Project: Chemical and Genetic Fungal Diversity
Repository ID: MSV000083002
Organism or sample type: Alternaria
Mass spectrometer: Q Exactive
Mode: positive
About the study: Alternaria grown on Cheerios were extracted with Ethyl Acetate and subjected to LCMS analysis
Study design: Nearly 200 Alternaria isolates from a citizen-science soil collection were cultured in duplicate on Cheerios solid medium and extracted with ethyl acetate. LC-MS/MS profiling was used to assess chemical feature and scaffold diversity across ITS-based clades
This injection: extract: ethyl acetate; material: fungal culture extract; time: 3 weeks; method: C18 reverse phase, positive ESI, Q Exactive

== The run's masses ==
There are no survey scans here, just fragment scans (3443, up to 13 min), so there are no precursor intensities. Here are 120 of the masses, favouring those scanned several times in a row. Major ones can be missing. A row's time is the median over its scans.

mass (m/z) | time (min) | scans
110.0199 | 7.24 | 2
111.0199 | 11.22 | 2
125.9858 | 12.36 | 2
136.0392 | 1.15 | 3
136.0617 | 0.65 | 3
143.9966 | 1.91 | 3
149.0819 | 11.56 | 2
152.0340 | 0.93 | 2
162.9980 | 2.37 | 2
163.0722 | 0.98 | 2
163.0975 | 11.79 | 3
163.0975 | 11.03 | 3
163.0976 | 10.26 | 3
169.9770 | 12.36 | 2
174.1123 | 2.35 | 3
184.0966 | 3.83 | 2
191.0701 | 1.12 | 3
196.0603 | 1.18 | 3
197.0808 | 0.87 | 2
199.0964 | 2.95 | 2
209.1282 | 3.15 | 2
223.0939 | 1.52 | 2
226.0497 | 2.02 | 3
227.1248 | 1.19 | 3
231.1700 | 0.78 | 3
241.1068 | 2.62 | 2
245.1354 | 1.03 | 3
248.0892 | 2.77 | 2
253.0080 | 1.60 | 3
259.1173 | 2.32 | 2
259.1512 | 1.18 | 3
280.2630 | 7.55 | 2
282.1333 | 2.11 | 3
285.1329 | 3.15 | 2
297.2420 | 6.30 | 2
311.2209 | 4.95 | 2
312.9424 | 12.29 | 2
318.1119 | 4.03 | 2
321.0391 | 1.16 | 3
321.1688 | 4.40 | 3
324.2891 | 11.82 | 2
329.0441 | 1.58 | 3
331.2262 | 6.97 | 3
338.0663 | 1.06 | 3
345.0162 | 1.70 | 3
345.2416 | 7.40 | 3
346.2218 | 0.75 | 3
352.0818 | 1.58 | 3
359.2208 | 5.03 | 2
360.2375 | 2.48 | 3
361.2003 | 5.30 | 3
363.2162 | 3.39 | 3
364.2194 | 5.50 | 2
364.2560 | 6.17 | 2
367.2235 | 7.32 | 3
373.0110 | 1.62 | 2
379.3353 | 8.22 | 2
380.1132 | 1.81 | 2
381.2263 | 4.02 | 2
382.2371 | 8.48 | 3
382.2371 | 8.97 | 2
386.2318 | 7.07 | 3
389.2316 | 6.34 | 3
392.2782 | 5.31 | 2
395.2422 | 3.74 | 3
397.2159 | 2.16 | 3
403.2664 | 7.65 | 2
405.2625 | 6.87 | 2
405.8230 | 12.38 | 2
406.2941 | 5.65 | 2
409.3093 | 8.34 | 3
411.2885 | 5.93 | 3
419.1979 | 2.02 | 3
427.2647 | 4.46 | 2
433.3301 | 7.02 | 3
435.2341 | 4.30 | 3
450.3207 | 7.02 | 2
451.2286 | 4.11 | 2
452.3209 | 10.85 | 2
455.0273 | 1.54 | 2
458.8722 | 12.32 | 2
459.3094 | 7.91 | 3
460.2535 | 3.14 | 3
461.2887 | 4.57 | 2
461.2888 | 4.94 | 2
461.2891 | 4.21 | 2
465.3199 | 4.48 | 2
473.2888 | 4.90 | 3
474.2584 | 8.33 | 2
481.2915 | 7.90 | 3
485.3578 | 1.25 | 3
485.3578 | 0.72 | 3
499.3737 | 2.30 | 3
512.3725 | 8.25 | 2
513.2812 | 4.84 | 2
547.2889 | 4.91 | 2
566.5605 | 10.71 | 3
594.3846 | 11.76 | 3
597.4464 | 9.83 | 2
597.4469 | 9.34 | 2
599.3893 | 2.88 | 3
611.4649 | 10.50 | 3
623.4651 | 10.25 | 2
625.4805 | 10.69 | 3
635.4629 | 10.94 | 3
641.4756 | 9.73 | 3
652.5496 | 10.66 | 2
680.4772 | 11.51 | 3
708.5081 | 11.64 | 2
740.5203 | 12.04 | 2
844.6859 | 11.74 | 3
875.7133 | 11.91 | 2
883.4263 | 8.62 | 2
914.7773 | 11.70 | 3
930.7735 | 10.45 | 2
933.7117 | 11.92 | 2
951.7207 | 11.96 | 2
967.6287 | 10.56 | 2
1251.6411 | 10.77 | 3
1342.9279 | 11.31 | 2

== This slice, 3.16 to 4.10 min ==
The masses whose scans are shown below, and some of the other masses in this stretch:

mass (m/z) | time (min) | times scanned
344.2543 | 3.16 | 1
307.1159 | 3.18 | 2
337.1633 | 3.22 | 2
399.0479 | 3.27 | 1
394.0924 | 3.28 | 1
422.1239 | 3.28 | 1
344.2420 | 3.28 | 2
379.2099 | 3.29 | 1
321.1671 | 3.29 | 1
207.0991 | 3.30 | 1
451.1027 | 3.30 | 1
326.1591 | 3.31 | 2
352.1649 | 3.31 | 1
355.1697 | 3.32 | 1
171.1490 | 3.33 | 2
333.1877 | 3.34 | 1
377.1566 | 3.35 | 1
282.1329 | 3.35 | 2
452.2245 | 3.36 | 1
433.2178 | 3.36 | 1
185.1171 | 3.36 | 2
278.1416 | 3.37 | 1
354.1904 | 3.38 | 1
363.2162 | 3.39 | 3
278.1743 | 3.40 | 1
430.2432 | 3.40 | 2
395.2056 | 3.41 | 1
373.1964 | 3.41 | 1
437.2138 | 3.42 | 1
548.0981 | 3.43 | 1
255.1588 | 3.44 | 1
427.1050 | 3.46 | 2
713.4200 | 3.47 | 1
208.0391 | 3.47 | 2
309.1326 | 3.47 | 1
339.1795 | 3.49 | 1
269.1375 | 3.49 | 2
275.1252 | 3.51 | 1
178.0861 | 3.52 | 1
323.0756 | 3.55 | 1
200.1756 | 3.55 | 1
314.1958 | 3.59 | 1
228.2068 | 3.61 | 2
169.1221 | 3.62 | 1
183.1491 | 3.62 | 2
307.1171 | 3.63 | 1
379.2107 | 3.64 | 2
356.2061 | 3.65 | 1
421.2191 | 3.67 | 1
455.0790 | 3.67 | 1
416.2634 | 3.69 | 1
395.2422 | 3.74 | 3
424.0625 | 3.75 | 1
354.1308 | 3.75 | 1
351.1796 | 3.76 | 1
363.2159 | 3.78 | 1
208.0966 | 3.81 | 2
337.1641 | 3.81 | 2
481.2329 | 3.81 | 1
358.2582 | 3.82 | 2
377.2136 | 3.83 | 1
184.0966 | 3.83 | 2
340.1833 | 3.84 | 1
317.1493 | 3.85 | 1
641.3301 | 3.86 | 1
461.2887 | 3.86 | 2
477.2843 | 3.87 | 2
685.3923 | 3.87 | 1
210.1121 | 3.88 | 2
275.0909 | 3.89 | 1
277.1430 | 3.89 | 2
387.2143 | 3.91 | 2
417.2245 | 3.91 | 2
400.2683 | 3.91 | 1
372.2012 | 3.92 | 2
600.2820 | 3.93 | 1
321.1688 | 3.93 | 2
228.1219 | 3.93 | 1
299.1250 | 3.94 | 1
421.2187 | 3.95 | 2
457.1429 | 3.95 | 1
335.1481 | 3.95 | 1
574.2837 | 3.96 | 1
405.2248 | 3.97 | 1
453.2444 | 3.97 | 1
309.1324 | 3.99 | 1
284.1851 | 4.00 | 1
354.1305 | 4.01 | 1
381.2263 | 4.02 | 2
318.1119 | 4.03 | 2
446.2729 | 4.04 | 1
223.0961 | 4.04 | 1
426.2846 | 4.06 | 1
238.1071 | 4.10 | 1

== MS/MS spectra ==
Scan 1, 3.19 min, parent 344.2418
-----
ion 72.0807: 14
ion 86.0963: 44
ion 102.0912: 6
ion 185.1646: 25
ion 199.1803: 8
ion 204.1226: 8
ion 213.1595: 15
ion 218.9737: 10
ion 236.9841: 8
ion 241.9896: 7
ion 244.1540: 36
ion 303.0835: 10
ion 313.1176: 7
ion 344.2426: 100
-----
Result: Likely formula C18H33NO5 ([M+H]+, ion C18H34NO5+). This scan alone may not settle the call. Estimated probability 0.80.

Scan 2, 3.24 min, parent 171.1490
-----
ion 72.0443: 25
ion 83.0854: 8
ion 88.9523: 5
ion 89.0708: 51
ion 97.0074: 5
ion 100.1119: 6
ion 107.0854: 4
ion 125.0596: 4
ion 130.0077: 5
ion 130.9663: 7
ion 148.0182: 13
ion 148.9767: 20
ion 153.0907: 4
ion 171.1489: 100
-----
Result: [M+H]+ of C9H18N2O; a weak lead is 3-Cyclohexyl-1,1-dimethylurea, CN(C)C(=O)NC1CCCCC1 or something close to it. Estimated probability 0.56.
Ranked candidates for C9H18N2O [M+H]+: 3-Cyclohexyl-1,1-dimethylurea, CN(C)C(=O)NC1CCCCC1 (0.48) | other (0.52)

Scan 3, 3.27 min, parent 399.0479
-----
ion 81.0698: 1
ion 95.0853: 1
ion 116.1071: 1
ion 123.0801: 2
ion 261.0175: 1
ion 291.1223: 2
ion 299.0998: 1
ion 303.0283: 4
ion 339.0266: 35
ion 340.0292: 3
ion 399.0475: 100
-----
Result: Precursor loses C2H4O2 to 339.0266. Likely formula C15H18Cl2N2O5 ([M+Na]+, ion C15H18Cl2N2NaO5+). Another ion of the same compound would help confirm this. Estimated probability 0.76.

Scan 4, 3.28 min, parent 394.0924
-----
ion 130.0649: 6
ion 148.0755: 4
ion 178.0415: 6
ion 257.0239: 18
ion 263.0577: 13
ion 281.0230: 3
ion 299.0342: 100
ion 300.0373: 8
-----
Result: Elutes with scan 3, and the two masses fit one molecule, C15H18Cl2N2O5, as [M+Na]+ there and [M+NH4]+ here. So this ion is probably C15H22Cl2N3O5+.
Ranked candidates for C15H18Cl2N2O5 [M+NH4]+: CC(=O)Nc1ccc(C(O)C(COC(C)=O)NC(=O)C(Cl)Cl)cc1 (in silico) (0.20) | other (0.80)

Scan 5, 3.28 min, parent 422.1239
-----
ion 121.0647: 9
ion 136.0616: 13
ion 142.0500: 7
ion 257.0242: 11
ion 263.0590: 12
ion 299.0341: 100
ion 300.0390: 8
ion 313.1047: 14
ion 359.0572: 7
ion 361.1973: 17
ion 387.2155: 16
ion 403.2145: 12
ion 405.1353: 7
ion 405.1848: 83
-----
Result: By mass alone: 142.0500 C6H8NO3+, 136.0616 C5H6N5+, 121.0647 C8H9O+. No formula scored well. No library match.

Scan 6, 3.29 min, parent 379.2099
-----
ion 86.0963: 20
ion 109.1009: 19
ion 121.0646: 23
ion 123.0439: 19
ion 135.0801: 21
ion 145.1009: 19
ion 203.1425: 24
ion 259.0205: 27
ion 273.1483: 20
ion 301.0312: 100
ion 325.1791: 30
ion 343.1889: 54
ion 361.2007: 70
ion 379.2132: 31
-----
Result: Precursor loses H2O to 361.2007, 2 H2O to 343.1889, 3 H2O to 325.1791. By mass alone: 145.1009 C11H13+, 135.0801 C9H11O+, 121.0646 C8H9O+, 109.1009 C8H13+, 86.0963 C5H12N+. Possible markers: 86.0963 (leucine or isoleucine immonium). No formula scored well. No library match.

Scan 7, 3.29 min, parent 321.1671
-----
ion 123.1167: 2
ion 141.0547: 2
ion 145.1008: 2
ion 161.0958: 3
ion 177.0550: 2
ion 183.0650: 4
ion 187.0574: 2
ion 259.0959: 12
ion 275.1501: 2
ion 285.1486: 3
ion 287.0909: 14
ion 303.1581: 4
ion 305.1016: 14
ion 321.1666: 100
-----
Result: Ion formula probably C16H26NaO5+. Another ion of the same compound would help confirm this.

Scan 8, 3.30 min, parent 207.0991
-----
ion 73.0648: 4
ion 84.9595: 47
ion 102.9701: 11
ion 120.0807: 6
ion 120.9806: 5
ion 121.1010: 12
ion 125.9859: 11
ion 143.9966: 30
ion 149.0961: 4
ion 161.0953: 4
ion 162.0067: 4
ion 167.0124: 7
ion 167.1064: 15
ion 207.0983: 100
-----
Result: By mass alone: 167.1064 C10H15O2+, 73.0648 C4H9O+. No formula scored well. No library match.

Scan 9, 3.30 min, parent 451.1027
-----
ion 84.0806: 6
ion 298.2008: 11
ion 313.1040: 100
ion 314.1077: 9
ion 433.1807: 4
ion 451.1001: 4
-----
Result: Likely formula C19H24O9S ([M+Na]+, ion C19H24NaO9S+). Another ion of the same compound would help confirm this. Estimated probability 0.81.

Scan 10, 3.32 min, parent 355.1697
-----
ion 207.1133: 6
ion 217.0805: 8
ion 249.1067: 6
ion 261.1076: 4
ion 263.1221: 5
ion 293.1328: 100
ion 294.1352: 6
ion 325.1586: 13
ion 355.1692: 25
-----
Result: Precursor loses CH2O to 325.1586. Ion formula probably C12H24N6NaO5+. Estimated probability 0.67.
Ranked candidates for C12H24N6O5 [M+Na]+: COCN(COC)c1nc(NCO)nc(N(COC)COC)n1 (0.20) | COCNc1nc(N(CO)COC)nc(N(COC)COC)n1 (0.15) | other (0.65)

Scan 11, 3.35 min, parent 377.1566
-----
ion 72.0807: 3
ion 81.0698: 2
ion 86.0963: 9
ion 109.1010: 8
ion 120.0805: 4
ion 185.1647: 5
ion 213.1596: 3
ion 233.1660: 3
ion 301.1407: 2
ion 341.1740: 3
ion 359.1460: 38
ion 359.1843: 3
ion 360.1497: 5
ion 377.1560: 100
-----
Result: Precursor loses H2O to 359.1460. By mass alone: 120.0805 C8H10N+, 109.1010 C8H13+, 86.0963 C5H12N+, 81.0698 C6H9+, 72.0807 C4H10N+. Possible markers: 86.0963 (leucine or isoleucine immonium). No formula scored well. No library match.

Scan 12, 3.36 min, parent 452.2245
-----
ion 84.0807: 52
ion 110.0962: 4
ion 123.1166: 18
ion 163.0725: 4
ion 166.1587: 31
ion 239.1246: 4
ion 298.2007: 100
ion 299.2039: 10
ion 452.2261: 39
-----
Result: [M+Na]+ of C21H35NO8; best candidate, uncertain: COC(=O)CCC(=O)OCCN1C(C)(C)CC(OC(=O)CCC(=O)OC)CC1(C)C. Estimated probability 0.52.
Ranked candidates for C21H35NO8 [M+Na]+: COC(=O)CCC(=O)OCCN1C(C)(C)CC(OC(=O)CCC(=O)OC)CC1(C)C (0.52) | other (0.48)

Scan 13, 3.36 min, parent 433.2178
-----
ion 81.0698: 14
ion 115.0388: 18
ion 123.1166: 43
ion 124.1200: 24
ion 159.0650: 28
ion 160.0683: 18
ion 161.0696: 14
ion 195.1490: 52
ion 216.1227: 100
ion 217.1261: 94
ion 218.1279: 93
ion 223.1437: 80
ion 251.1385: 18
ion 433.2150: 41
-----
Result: By mass alone: 159.0650 C7H11O4+, 123.1166 C9H15+, 115.0388 C5H7O3+, 81.0698 C6H9+. No formula scored well. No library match.

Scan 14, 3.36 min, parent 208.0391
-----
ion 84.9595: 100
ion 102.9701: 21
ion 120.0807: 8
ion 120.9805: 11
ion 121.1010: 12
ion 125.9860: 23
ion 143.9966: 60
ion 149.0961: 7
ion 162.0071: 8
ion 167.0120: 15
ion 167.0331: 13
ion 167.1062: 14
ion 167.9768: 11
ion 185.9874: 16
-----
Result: Reads as calcium adduct ion (CaC7H10N3O2+). Estimated probability 0.63.

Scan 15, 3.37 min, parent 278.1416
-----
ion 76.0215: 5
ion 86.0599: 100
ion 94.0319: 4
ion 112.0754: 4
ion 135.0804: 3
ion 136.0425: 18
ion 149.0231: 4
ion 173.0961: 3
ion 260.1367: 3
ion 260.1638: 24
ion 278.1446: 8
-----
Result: By mass alone: 86.0599 C4H8NO+. Formula candidates: C12H24NO4S+ 0.79. If right, neutral C12H23NO4S, [M+H]+. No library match.

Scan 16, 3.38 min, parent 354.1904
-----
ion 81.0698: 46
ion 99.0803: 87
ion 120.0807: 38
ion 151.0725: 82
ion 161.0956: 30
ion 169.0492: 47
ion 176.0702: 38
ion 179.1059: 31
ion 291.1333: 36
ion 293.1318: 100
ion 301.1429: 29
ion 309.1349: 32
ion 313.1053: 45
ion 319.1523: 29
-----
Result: Precursor loses H2O + NH3 to 319.1523. Ion formula probably C18H28NO6+. Estimated probability 0.60.

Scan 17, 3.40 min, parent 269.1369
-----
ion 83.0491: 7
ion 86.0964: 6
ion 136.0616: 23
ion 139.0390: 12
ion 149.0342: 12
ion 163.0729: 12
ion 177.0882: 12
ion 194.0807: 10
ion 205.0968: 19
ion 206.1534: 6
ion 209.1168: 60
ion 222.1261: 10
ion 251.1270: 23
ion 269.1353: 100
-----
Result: Precursor loses H2O to 251.1270, C2H4O2 to 209.1168. By mass alone: 139.0390 C7H7O3+, 136.0616 C5H6N5+, 86.0964 C5H12N+, 83.0491 C5H7O+. Possible markers: 136.0616 (protonated adenine). No formula scored well. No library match.

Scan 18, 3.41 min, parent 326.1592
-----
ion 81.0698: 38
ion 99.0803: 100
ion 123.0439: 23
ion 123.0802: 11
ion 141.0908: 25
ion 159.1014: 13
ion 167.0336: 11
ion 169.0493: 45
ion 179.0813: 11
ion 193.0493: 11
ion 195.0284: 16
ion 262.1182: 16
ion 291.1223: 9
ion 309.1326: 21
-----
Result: Precursor loses NH3 to 309.1326, C8H13NO5 to 123.0802. [M+NH4]+ of C16H20O6; best candidate, uncertain: 11-Hydroxycurvularin, CC1CCCC(O)CC(=O)c2c(O)cc(O)cc2CC(=O)O1. Estimated probability 0.52.
Ranked candidates for C16H20O6 [M+NH4]+: 11-Hydroxycurvularin, CC1CCCC(O)CC(=O)c2c(O)cc(O)cc2CC(=O)O1 (0.52) | Sumalactone A, CC(O)CC1CCCC(=O)c2c(O)cc(O)cc2CC(=O)O1 (0.04) | Curvulone C, CC1CCCC(CC(=O)c2c(O)cc(O)cc2CC(=O)O)O1 (0.03) | other (0.41)

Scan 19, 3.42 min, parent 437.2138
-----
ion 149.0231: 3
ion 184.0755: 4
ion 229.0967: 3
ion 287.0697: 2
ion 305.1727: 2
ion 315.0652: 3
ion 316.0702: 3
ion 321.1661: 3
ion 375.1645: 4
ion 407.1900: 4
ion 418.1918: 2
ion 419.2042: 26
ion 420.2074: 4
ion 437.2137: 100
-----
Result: Precursor loses H2O to 419.2042. Ion formula probably C21H34NaO8+. Estimated probability 0.84.

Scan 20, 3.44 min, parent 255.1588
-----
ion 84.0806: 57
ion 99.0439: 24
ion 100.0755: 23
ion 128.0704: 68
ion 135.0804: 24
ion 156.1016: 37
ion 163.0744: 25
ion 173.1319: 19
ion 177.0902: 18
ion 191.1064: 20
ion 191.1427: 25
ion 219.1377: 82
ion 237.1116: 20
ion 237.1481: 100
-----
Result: Precursor loses H2O to 237.1481, 2 H2O to 219.1377, CH2O2 + H2O to 191.1427. By mass alone: 135.0804 C9H11O+, 99.0439 C5H7O2+, 84.0806 C5H10N+. Possible markers: 84.0806 (lysine or pipecolate immonium). No formula scored well. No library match.

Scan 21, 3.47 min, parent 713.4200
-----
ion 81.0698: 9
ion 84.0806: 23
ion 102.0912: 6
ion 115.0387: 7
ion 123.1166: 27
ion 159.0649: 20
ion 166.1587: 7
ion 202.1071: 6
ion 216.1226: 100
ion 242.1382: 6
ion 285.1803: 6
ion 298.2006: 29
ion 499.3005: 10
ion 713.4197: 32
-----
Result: Ion formula probably C36H61N2O12+. Estimated probability 0.67.

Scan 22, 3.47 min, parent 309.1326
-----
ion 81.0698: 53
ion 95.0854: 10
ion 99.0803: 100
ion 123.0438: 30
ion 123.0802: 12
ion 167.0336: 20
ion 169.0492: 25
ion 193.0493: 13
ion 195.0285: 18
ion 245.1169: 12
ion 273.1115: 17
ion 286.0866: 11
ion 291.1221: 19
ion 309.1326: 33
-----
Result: Precursor loses H2O to 291.1221, 2 H2O to 273.1115, CH2O2 + H2O to 245.1169. [M+H]+ of C16H20O6; best candidate, uncertain: 11-Hydroxycurvularin, CC1CCCC(O)CC(=O)c2c(O)cc(O)cc2CC(=O)O1. Estimated probability 0.67.
Ranked candidates for C16H20O6 [M+H]+: 11-Hydroxycurvularin, CC1CCCC(O)CC(=O)c2c(O)cc(O)cc2CC(=O)O1 (0.67) | Curvulone C, CC1CCCC(CC(=O)c2c(O)cc(O)cc2CC(=O)O)O1 (0.09) | Sumalactone D, CC(O)C1CCCCC(=O)c2c(O)cc(O)cc2CC(=O)O1 (0.04) | other (0.20)

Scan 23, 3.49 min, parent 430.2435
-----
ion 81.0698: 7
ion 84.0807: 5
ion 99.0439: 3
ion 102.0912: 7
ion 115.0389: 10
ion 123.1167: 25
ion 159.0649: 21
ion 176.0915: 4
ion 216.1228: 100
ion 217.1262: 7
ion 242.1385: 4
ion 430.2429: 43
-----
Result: Elutes with scan 12, and the two masses fit one molecule, C21H35NO8, as [M+Na]+ there and [M+H]+ here. Likely COC(=O)CCC(=O)OCCN1C(C)(C)CC(OC(=O)CCC(=O)OC)CC1(C)C (C21H35NO8, [M+H]+). Estimated probability 0.78. Likely class: Carboxylic acids and derivatives.
Ranked candidates for C21H35NO8 [M+H]+: COC(=O)CCC(=O)OCCN1C(C)(C)CC(OC(=O)CCC(=O)OC)CC1(C)C (0.78) | other (0.22)

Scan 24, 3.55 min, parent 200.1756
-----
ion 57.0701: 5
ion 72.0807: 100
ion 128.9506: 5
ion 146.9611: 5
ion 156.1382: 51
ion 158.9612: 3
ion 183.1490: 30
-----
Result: Precursor loses NH3 to 183.1490. Likely formula C10H18N2O ([M+NH4]+, ion C10H22N3O+). Estimated probability 0.73.

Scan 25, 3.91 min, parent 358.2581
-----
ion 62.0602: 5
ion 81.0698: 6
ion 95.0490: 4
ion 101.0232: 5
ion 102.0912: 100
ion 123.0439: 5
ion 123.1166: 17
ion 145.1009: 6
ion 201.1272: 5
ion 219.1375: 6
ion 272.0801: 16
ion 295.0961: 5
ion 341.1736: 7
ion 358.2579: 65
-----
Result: Ion formula probably C19H36NO5+. This scan alone may not settle the call. Estimated probability 0.81.

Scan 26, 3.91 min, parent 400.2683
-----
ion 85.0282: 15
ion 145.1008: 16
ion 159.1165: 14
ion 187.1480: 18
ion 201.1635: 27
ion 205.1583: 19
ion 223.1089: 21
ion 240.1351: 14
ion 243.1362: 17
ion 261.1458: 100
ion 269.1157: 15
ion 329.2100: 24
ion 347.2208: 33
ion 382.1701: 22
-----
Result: Ion formula probably C21H38NO6+. Estimated probability 0.71.

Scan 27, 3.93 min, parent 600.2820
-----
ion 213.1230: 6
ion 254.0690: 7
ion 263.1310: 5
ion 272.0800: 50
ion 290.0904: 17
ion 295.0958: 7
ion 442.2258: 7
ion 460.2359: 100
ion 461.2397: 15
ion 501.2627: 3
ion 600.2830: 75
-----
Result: Formula candidates: C32H43ClN3O6+ 0.10. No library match.

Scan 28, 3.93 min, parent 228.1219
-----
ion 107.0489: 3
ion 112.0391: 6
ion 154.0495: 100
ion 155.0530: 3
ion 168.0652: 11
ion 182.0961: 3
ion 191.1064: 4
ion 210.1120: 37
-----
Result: Precursor loses H2O to 210.1120. Ion formula probably C11H18NO4+. Another ion of the same compound would help confirm this. Estimated probability 0.65.

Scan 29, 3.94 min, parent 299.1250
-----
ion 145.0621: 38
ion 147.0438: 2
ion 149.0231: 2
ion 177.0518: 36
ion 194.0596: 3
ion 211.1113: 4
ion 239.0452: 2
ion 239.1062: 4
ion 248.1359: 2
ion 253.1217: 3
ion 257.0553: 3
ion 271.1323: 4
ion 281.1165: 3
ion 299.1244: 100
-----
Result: Likely formula C16H20O4 ([M+Na]+, ion C16H20NaO4+). Estimated probability 0.80.

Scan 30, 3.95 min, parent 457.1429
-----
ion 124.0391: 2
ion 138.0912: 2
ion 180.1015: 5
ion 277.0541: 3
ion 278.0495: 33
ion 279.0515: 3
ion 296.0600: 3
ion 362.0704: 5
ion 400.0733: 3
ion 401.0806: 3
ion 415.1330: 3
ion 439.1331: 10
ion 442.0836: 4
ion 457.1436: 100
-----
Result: Precursor loses H2O to 439.1331. By mass alone: 138.0912 C8H12NO+, 124.0391 C6H6NO2+. No formula scored well. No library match.

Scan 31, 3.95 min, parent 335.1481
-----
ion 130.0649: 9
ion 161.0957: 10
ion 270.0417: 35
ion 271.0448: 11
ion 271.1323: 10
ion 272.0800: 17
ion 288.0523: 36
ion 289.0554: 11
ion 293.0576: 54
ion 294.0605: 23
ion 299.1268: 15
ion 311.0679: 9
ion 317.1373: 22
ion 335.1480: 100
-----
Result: Precursor loses H2O to 317.1373, 2 H2O to 299.1268, CH2O2 + H2O to 271.1323. Ion formula probably C18H23O6+. Much of the strong signal is not assigned to this ion.

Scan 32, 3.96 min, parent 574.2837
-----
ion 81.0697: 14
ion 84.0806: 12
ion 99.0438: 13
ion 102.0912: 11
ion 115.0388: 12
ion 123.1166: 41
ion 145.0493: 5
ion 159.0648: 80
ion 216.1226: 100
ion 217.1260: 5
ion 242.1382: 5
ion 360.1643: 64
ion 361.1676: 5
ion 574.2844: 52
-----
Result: Ion formula probably C27H44NO12+. Estimated probability 0.78.

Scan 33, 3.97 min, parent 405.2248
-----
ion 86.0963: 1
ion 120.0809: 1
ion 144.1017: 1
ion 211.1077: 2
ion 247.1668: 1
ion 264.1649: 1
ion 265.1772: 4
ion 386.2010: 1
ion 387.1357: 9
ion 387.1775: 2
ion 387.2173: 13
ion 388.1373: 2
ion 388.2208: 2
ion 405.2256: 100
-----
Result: Ion formula probably C21H34NaO6+. This scan alone may not settle the call.

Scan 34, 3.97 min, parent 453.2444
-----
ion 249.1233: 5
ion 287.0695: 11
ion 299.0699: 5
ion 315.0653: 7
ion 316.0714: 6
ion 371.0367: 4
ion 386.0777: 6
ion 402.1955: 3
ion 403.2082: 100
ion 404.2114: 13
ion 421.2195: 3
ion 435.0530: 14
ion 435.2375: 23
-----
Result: Formula candidates: C22H38NaO8+ 0.15. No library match.

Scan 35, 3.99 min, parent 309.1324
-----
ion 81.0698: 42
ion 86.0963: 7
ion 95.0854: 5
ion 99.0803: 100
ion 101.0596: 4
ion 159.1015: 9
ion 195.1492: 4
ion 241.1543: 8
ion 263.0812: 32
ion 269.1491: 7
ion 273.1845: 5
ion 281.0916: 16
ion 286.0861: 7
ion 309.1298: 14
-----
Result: Likely formula C16H20O6 ([M+H]+, ion C16H21O6+). Estimated probability 0.89.
Ranked candidates for C16H20O6 [M+H]+: Curvulone C, CC1CCCC(CC(=O)c2c(O)cc(O)cc2CC(=O)O)O1 (0.16) | 11-Hydroxycurvularin, CC1CCCC(O)CC(=O)c2c(O)cc(O)cc2CC(=O)O1 (0.11) | CC1CCCC(CC(O)C2OC(=O)c3c(O)cc(O)cc32)O1 (0.05) | other (0.68)

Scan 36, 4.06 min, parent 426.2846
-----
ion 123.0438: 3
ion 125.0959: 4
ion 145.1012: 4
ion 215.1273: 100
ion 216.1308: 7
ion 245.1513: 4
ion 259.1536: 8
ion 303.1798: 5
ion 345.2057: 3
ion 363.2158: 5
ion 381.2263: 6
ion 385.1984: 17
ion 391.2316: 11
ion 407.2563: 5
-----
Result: Ion formula probably C23H40NO6+. Another ion of the same compound would help confirm this. Estimated probability 0.61.

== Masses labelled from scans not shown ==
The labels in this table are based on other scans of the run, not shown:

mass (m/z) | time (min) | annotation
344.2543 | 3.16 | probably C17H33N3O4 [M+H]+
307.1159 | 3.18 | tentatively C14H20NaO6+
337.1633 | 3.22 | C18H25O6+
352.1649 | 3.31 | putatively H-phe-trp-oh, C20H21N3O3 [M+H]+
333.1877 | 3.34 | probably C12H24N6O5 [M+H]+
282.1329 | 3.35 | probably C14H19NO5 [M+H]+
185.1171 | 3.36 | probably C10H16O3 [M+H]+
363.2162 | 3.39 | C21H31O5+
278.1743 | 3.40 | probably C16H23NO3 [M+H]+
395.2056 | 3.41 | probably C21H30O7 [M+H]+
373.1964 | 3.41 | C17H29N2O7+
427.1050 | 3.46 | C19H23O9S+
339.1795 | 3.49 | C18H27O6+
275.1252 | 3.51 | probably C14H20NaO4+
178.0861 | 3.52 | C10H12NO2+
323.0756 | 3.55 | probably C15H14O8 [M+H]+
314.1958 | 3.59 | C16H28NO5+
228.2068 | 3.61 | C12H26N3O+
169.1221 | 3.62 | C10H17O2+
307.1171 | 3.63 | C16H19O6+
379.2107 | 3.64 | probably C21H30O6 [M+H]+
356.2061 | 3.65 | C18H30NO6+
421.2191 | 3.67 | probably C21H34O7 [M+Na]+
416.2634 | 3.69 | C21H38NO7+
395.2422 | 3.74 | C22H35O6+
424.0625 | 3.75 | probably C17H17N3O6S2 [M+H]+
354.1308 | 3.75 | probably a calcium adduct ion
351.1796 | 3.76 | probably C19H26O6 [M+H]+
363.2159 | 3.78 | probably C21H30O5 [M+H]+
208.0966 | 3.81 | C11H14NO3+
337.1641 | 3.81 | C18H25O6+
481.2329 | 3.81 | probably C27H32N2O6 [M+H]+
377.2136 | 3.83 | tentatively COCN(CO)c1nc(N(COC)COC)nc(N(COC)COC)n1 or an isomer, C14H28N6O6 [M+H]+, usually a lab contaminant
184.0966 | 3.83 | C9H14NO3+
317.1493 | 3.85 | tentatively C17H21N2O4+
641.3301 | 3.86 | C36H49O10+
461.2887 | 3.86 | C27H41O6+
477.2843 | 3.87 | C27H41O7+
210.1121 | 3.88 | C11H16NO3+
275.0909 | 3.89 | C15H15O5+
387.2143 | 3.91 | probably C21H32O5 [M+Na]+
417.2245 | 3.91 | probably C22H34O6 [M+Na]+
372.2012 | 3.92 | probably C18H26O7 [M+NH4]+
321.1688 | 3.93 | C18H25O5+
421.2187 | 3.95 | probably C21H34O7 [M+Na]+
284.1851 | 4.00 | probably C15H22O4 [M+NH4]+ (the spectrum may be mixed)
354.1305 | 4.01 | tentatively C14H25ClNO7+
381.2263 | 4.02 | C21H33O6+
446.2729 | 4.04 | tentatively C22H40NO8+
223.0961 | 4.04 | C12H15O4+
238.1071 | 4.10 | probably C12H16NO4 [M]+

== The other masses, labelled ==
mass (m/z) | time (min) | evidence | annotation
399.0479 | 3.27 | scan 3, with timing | probably [M+Na]+ of the molecule that gives 394.0924 (C15H18Cl2N2O5)
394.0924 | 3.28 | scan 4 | probably C15H18Cl2N2O5 [M+NH4]+
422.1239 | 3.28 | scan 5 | not assigned
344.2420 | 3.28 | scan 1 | probably C18H33NO5 [M+H]+
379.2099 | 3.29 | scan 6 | not assigned
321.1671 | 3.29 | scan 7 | tentatively C16H26NaO5+
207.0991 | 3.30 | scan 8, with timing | probably [M+Na]+ of the molecule that gives 185.1171 (C10H16O3)
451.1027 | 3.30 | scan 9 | probably C19H24O9S [M+Na]+
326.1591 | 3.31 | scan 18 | tentatively 11-Hydroxycurvularin, C16H20O6 [M+NH4]+
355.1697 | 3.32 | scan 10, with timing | probably [M+Na]+ of the molecule that gives 333.1877 (C12H24N6O5)
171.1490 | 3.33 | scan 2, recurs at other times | tentatively 3-Cyclohexyl-1,1-dimethylurea or an isomer, C9H18N2O [M+H]+ (perhaps background, or a peak's tail)
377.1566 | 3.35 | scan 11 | not assigned
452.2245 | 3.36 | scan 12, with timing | probably [M+Na]+ of the molecule that gives 430.2432 (C21H35NO8), usually a lab contaminant
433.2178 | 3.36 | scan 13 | not assigned
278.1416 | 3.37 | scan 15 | not assigned
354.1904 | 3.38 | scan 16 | tentatively C18H28NO6+
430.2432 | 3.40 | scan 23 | likely COC(=O)CCC(=O)OCCN1C(C)(C)CC(OC(=O)CCC(=O)OC)CC1(C)C, C21H35NO8 [M+H]+, usually a lab contaminant
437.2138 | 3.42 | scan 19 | tentatively C21H34NaO8+
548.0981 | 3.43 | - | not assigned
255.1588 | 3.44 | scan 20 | not assigned
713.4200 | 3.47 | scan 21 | tentatively C36H61N2O12+
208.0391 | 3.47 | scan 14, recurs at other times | probably a calcium adduct ion (perhaps background, or a peak's tail)
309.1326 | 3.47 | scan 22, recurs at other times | tentatively 11-Hydroxycurvularin, C16H20O6 [M+H]+ (perhaps background, or a peak's tail)
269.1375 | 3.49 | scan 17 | not assigned
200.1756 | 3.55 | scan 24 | probably C10H18N2O [M+NH4]+
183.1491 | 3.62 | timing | probably [M+H]+ of the molecule that gives 200.1756 (C10H18N2O)
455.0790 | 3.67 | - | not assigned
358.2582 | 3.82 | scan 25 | tentatively C19H36NO5+
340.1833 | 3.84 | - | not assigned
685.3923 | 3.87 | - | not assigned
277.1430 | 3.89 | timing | probably [M+H]+ of the molecule that gives 299.1250 (C16H20O4)
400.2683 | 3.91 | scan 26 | tentatively C21H38NO6+
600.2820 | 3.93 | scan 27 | not assigned
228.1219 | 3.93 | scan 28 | tentatively C11H18NO4+
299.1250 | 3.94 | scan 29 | probably C16H20O4 [M+Na]+
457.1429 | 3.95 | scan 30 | not assigned
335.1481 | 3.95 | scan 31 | tentatively C18H23O6+ (the spectrum may be mixed)
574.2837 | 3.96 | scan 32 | tentatively C27H44NO12+
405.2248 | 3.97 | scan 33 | tentatively C21H34NaO6+
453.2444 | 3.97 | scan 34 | not assigned
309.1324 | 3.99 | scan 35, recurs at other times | probably C16H20O6 [M+H]+ (perhaps background, or a peak's tail)
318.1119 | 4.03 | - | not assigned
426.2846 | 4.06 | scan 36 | tentatively C23H40NO6+

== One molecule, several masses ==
- At 3.28 min, 2 masses probably come from one molecule, C15H18Cl2N2O5: 394.0924 [M+NH4]+ and 399.0479 [M+Na]+.
- At 3.34 min, 2 masses probably come from one molecule, C12H24N6O5: 333.1877 [M+H]+ and 355.1697 [M+Na]+.
- At 3.36 min, 2 masses probably come from one molecule, C10H16O3: 185.1171 [M+H]+ and 207.0991 [M+Na]+.
- At 3.40 min, 2 masses probably come from one molecule, likely COC(=O)CCC(=O)OCCN1C(C)(C)CC(OC(=O)CCC(=O)OC)CC1(C)C (C21H35NO8), usually a lab contaminant: 430.2432 [M+H]+ and 452.2245 [M+Na]+.
- At 3.55 min, 2 masses probably come from one molecule, C10H18N2O: 200.1756 [M+NH4]+ and 183.1491 [M+H]+.
- At 3.94 min, 2 masses probably come from one molecule, C16H20O4: 299.1250 [M+Na]+ and 277.1430 [M+H]+.